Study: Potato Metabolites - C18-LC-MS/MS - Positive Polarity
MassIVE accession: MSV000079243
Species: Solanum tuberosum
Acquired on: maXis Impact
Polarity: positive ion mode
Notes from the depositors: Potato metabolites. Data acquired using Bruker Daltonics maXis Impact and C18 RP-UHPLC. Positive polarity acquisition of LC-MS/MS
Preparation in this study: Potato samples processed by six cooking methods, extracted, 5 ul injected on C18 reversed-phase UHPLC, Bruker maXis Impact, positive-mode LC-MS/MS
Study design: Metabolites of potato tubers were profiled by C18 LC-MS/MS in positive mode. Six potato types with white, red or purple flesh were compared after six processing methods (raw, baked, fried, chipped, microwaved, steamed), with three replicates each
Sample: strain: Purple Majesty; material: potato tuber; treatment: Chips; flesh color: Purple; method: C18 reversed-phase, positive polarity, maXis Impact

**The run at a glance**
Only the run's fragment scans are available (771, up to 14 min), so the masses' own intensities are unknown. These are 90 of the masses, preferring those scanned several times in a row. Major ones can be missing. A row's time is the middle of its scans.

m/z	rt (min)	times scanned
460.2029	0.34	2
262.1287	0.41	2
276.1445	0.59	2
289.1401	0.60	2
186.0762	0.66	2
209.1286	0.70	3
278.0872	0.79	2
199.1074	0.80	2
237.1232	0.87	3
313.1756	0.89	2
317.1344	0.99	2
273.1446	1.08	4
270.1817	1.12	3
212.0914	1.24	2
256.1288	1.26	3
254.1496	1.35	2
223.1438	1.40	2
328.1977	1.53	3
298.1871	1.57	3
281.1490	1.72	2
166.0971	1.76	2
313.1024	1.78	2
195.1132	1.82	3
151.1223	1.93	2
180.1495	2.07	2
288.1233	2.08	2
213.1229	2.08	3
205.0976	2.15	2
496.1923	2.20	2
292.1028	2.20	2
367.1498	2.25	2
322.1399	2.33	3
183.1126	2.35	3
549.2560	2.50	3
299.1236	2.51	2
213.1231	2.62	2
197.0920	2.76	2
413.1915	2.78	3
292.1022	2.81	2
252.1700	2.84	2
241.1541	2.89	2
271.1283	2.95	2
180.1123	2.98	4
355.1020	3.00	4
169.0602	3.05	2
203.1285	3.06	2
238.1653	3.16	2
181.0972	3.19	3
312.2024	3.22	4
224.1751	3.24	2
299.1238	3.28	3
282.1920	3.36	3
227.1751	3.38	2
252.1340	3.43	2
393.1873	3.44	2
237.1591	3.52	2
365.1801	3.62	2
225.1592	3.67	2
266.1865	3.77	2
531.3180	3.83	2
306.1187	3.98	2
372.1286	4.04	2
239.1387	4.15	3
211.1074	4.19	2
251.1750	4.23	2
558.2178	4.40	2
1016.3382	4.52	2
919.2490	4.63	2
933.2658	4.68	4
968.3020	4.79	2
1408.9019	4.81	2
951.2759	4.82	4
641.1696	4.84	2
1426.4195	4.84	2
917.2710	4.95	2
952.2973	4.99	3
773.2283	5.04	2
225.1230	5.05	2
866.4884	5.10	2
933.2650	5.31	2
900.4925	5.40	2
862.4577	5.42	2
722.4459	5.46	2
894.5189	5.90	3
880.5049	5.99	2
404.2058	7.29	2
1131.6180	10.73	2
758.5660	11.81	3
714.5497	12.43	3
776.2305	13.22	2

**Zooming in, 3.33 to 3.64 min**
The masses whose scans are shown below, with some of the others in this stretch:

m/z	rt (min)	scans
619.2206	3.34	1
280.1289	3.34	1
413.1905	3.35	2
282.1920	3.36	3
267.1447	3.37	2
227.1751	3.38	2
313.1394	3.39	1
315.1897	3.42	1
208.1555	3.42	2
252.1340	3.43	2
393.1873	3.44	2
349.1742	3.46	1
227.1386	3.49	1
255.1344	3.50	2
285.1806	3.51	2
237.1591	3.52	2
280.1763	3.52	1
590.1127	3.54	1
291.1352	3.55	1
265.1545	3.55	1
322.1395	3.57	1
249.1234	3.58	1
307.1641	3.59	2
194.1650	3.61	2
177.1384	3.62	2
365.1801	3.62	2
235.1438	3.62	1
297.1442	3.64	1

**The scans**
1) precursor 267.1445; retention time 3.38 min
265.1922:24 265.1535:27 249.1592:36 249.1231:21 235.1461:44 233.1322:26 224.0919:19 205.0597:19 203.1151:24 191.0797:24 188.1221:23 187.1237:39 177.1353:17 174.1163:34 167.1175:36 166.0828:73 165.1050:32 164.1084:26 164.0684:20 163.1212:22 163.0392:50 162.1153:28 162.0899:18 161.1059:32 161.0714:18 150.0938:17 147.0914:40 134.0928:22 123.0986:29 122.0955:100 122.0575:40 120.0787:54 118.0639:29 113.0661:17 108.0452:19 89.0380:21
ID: Best ion formula, uncertain: C12H19N4O3+. This scan alone may not settle the call.

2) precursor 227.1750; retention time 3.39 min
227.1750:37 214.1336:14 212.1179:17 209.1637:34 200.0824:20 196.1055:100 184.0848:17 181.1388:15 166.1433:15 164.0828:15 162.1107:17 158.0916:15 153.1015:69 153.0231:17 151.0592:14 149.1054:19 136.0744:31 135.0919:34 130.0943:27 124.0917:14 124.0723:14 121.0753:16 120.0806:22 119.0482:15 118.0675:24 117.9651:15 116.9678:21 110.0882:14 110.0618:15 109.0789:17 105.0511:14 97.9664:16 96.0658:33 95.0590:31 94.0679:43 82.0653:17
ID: Best ion formula, uncertain: C12H23N2O2+. Some main peaks are unassigned, so the spectrum may be mixed.

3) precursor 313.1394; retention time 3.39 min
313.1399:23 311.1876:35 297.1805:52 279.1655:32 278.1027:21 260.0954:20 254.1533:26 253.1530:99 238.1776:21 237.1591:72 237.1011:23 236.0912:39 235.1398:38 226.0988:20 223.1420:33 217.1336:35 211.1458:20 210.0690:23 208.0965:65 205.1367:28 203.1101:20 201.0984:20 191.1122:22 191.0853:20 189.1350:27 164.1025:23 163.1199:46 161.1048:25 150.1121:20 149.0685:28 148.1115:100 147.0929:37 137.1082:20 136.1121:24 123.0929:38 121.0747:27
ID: Precursor loses H2O + NH3 to 278.1027, C6H8O6 to 137.1082. Small ions: 150.1121 C6H16NO3+, 148.1115 C10H14N+, 137.1082 C8H13N2+, 136.1121 C9H14N+. Ranked ion formulas (unconfirmed): C14H21N2O6+, score 0.25. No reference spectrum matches.

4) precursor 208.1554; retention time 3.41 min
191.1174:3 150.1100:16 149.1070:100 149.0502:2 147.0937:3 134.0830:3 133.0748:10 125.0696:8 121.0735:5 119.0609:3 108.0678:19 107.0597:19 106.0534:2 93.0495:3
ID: Ion C10H18N5+, likely [M+H]+ of C10H17N5; structure open. Estimated probability 0.89.
Peak assignments:
- 149.1070 C9H13N2+
- 133.0748 C8H9N2+
- 108.0678 C6H8N2+•
- 107.0597 C6H7N2+

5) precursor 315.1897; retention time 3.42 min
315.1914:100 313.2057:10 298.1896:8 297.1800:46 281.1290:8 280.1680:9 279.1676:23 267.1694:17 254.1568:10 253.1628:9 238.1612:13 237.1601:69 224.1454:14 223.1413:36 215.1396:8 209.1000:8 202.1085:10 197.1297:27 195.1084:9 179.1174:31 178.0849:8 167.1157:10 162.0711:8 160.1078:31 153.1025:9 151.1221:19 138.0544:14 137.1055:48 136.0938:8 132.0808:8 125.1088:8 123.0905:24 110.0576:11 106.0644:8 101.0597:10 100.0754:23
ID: Precursor loses H2O to 297.1800, 2 H2O to 279.1676. Small ions: 153.1025 C8H13N2O+, 132.0808 C9H10N+. No formula scored well. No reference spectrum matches.

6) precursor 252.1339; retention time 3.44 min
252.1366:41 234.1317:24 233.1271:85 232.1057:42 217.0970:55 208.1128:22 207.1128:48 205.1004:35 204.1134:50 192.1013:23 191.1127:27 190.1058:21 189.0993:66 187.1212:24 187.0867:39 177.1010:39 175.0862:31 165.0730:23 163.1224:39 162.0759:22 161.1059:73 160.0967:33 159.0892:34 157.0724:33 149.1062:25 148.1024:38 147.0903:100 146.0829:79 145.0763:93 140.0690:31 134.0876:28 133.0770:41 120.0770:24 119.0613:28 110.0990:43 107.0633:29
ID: Precursor loses H2O + NH3 to 217.0970, CH3NO to 207.1128, C2H5NO2 to 177.1010. Small ions: 163.1224 C10H15N2+. No formula scored well. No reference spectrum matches.

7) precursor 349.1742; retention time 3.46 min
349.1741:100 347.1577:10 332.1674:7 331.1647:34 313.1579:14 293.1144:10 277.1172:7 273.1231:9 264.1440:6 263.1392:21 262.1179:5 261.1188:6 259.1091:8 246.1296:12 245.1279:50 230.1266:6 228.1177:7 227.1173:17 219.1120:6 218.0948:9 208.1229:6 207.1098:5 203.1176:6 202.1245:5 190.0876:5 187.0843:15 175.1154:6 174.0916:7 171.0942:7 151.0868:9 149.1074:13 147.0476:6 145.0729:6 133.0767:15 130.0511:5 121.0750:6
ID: Precursor loses H2O to 331.1647, C6H10O4 to 203.1176. Ranked ion formulas (unconfirmed): C18H25N2O5+, score 0.37; C16H26N2NaO5+, score 0.11. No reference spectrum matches.

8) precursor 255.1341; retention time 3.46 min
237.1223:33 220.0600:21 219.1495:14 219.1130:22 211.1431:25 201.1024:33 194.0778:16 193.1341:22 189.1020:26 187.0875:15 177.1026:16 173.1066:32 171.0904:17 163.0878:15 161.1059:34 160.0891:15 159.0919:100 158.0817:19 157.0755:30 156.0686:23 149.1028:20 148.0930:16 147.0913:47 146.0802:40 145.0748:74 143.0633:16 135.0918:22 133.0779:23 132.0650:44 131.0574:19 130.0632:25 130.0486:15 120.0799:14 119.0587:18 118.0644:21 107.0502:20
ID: Ion C12H19N2O4+, likely [M+H]+ of C12H18N2O4; structure open. Estimated probability 0.93.
Peak assignments:
- 237.1223 C12H17N2O3+
- 219.1130 C12H15N2O2+
- 211.1431 C11H19N2O2+
- 201.1024 C12H13N2O+
- 193.1341 C11H17N2O+
- 189.1020 C11H13N2O+
- 187.0875 C11H11N2O+
- 177.1026 C10H13N2O+
- 173.1066 C11H13N2+
- 171.0904 C11H11N2+
- 161.1059 C10H13N2+
- 160.0891 C11H12O+•
- 159.0919 C10H11N2+
- 158.0817 C7H12NO3+
- 157.0755 C10H9N2+
- 156.0686 C10H8N2+•
- 147.0913 C9H11N2+
- 146.0802 C6H12NO3+
- 145.0748 C9H9N2+
- 135.0918 C8H11N2+
- 132.0650 C5H10NO3+
- 130.0486 C5H8NO3+
- 120.0799 C8H10N+
- 118.0644 C8H8N+
- 107.0502 C7H7O+

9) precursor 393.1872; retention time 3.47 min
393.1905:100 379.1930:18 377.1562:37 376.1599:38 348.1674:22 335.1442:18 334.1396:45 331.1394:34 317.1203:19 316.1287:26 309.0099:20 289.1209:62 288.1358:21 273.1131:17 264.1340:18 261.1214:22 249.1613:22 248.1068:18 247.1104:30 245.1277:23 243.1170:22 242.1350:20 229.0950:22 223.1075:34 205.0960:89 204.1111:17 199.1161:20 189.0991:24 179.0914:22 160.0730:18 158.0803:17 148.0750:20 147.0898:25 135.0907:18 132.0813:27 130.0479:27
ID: Precursor loses NH3 to 376.1599. Small ions: 132.0813 C9H10N+. No formula scored well. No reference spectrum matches.

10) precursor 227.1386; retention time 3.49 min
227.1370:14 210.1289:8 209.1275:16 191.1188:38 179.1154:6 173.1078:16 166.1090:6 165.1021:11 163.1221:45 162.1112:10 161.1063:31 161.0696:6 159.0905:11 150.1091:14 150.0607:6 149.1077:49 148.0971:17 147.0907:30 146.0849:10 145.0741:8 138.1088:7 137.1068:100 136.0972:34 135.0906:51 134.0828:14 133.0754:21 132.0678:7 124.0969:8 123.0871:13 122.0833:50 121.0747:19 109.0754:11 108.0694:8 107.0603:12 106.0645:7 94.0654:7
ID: Ion C11H19N2O3+, likely [M+H]+ of C11H18N2O3; structure open. Estimated probability 0.98. Class: Diazines.
Peak assignments:
- 227.1370 precursor
- 209.1275 C11H17N2O2+
- 191.1188 C11H15N2O+
- 173.1078 C11H13N2+
- 165.1021 C9H13N2O+
- 163.1221 C10H15N2+
- 161.1063 C10H13N2+
- 161.0696 C9H9N2O+
- 159.0905 C10H11N2+
- 149.1077 C9H13N2+
- 148.0971 C6H14NO3+
- 147.0907 C9H11N2+
- 137.1068 C8H13N2+
- 136.0972 C5H14NO3+
- 135.0906 C8H11N2+
- 134.0828 C8H10N2+•
- 133.0754 C8H9N2+
- 122.0833 C7H10N2+•
- 121.0747 C7H9N2+
- 109.0754 C6H9N2+
- 107.0603 C6H7N2+
- 106.0645 C7H8N+
- 94.0654 C6H8N+

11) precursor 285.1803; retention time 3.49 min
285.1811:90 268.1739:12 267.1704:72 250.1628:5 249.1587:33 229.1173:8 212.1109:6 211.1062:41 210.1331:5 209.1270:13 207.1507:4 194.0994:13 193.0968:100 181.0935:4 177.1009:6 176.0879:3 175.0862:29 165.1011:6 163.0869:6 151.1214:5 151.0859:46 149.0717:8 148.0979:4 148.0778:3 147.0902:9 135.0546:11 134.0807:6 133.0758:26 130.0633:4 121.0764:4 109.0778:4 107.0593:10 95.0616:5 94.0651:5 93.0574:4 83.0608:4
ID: Best ion formula, uncertain: C14H25N2O4+. Estimated probability 0.70.
Peak assignments:
- 285.1811 precursor
- 267.1704 C14H23N2O3+
- 249.1587 C14H21N2O2+
- 229.1173 C10H17N2O4+
- 211.1062 C10H15N2O3+
- 209.1270 C11H17N2O2+
- 165.1011 C9H13N2O+
- 151.1214 C9H15N2+
- 151.0859 C8H11N2O+
- 149.0717 C8H9N2O+
- 147.0902 C9H11N2+
- 135.0546 C7H7N2O+
- 133.0758 C8H9N2+
- 107.0593 C6H7N2+
- 94.0651 C6H8N+

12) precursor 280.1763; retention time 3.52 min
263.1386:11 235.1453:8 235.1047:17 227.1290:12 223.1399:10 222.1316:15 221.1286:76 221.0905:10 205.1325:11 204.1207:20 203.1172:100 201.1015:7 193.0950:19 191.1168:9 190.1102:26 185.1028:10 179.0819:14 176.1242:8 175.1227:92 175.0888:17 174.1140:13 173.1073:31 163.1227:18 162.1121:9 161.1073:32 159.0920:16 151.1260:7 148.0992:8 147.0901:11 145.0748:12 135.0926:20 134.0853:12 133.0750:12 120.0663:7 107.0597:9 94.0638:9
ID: Small ions: 107.0597 C6H7N2+. Ranked ion formulas (unconfirmed): C13H22N5O2+, score 0.17. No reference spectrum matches.

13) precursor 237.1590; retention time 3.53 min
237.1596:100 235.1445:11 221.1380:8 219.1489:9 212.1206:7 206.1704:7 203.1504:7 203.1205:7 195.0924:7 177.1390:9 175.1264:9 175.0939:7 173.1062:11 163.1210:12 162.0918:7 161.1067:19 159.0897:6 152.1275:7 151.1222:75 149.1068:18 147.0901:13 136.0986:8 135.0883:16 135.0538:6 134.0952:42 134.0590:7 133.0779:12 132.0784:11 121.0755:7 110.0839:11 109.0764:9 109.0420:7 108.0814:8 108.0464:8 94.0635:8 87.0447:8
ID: Best ion formula, uncertain: C13H21N2O2+. Estimated probability 0.83.
Peak assignments:
- 237.1596 precursor
- 219.1489 C13H19N2O+
- 177.1390 C11H17N2+
- 173.1062 C11H13N2+
- 162.0918 C10H12NO+
- 161.1067 C10H13N2+
- 151.1222 C9H15N2+
- 149.1068 C9H13N2+
- 135.0538 C7H7N2O+
- 134.0952 C9H12N+
- 134.0590 C8H8NO+
- 121.0755 C7H9N2+
- 109.0764 C6H9N2+
- 108.0814 C7H10N+
- 87.0447 C4H7O2+

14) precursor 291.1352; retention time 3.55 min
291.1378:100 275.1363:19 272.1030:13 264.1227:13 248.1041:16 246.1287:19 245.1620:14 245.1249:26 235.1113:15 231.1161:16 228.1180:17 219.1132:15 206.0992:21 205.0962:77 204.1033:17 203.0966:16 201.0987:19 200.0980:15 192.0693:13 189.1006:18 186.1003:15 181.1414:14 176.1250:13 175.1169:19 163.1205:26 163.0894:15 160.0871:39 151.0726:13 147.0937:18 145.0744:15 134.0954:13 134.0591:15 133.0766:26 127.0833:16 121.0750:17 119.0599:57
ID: Precursor loses HCN to 264.1227. Small ions: 119.0599 C7H7N2+. No formula scored well. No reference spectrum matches.

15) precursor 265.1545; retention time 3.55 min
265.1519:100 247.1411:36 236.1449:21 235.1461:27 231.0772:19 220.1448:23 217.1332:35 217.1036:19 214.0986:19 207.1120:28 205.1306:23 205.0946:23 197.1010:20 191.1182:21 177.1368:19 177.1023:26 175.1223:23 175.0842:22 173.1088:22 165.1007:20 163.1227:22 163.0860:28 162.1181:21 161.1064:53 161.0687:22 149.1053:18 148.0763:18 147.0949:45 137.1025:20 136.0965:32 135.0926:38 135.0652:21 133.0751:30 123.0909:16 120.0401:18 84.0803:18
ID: Ion C14H21N2O3+, likely [M+H]+ of C14H20N2O3; structure open.

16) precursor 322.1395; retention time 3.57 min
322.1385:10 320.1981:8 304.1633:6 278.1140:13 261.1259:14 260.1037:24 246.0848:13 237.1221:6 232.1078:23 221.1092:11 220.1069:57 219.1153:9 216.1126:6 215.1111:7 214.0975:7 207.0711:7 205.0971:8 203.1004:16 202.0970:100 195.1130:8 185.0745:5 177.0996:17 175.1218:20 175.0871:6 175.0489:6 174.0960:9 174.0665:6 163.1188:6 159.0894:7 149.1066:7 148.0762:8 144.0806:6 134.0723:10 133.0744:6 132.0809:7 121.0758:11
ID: The ion is C15H20N3O5+. Estimated probability 0.93.
Peak assignments:
- 322.1385 precursor
- 278.1140 C13H16N3O4+
- 237.1221 C12H17N2O3+
- 232.1078 C12H14N3O2+
- 220.1069 C11H14N3O2+
- 216.1126 C12H14N3O+
- 214.0975 C12H12N3O+
- 205.0971 C11H13N2O2+
- 202.0970 C11H12N3O+
- 195.1130 C10H15N2O2+
- 175.1218 C11H15N2+
- 175.0871 C10H11N2O+
- 175.0489 C9H7N2O2+
- 174.0665 C9H8N3O+
- 149.1066 C9H13N2+
- 148.0762 C9H10NO+
- 144.0806 C10H10N+
- 134.0723 C9H10O+•
- 132.0809 C9H10N+
- 121.0758 C7H9N2+

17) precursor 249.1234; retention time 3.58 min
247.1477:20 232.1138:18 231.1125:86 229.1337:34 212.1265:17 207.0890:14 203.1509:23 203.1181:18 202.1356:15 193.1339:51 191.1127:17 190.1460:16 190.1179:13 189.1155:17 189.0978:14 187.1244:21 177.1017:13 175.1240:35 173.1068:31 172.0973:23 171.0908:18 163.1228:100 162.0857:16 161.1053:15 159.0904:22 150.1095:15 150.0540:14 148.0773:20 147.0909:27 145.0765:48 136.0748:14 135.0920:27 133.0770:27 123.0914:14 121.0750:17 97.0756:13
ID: Ion C13H17N2O3+, likely [M+H]+ of C13H16N2O3; structure open. Estimated probability 0.81.
Peak assignments:
- 231.1125 C13H15N2O2+
- 207.0890 C11H13NO3+•
- 203.1181 C12H15N2O+
- 193.1339 C11H17N2O+
- 189.1155 C12H15NO+•
- 177.1017 C10H13N2O+
- 175.1240 C11H15N2+
- 173.1068 C11H13N2+
- 172.0973 C8H14NO3+
- 171.0908 C11H11N2+
- 163.1228 C10H15N2+
- 159.0904 C10H11N2+
- 150.0540 C8H8NO2+
- 147.0909 C9H11N2+
- 145.0765 C9H9N2+
- 136.0748 C8H10NO+
- 135.0920 C8H11N2+
- 133.0770 C8H9N2+
- 123.0914 C7H11N2+
- 121.0750 C7H9N2+
- 97.0756 C5H9N2+

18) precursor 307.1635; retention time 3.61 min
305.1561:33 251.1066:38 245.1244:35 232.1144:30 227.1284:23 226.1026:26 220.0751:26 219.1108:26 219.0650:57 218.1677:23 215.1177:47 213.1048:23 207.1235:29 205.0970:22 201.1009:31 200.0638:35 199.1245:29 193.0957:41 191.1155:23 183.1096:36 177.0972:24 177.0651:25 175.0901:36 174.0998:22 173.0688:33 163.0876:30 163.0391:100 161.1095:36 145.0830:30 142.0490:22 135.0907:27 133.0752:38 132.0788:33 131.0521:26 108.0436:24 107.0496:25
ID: Ion C16H23N2O4+, likely [M+H]+ of C16H22N2O4; structure open. Estimated probability 0.87. Class: Cinnamic acids and derivatives. This scan alone may not settle the call.
Peak assignments:
- 227.1284 C12H19O4+
- 219.1108 C12H15N2O2+
- 219.0650 C12H11O4+
- 218.1677 C15H22O+•
- 215.1177 C13H15N2O+
- 207.1235 C12H17NO2+•
- 205.0970 C11H13N2O2+
- 201.1009 C12H13N2O+
- 193.0957 C10H13N2O2+
- 177.0651 C9H9N2O2+
- 163.0391 C9H7O3+
- 142.0490 C6H8NO3+
- 135.0907 C8H11N2+
- 133.0752 C8H9N2+
- 108.0436 C6H6NO+
- 107.0496 C7H7O+

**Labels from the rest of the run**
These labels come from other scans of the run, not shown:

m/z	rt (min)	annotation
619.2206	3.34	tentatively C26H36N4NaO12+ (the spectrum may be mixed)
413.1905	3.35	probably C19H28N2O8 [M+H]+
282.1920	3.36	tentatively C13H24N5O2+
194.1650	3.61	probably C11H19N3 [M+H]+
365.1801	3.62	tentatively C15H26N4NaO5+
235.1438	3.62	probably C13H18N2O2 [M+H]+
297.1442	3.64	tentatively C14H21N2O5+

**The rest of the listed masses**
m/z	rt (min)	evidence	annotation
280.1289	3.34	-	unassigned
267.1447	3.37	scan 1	tentatively C12H19N4O3+
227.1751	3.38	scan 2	tentatively C12H23N2O2+ (the spectrum may be mixed)
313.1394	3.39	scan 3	unassigned
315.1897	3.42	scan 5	unassigned
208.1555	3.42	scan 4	probably C10H17N5 [M+H]+
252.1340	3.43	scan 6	unassigned
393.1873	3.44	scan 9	unassigned
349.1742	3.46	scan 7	unassigned
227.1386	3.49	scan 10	probably C11H18N2O3 [M+H]+
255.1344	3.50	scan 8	probably C12H18N2O4 [M+H]+
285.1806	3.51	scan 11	tentatively C14H25N2O4+
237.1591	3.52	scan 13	tentatively C13H21N2O2+
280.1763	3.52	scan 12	unassigned
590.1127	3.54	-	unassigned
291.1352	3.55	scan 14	unassigned
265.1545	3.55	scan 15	probably C14H20N2O3 [M+H]+
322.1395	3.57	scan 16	C15H20N3O5+
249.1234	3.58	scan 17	probably C13H16N2O3 [M+H]+
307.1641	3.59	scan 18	probably C16H22N2O4 [M+H]+
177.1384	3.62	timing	probably [M+H-NH3]+ of the molecule that gives 194.1650 (C11H19N3)

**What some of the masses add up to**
- At 3.61 min, 2 masses probably come from one molecule, C11H19N3: 194.1650 [M+H]+ and 177.1384 [M+H-NH3]+.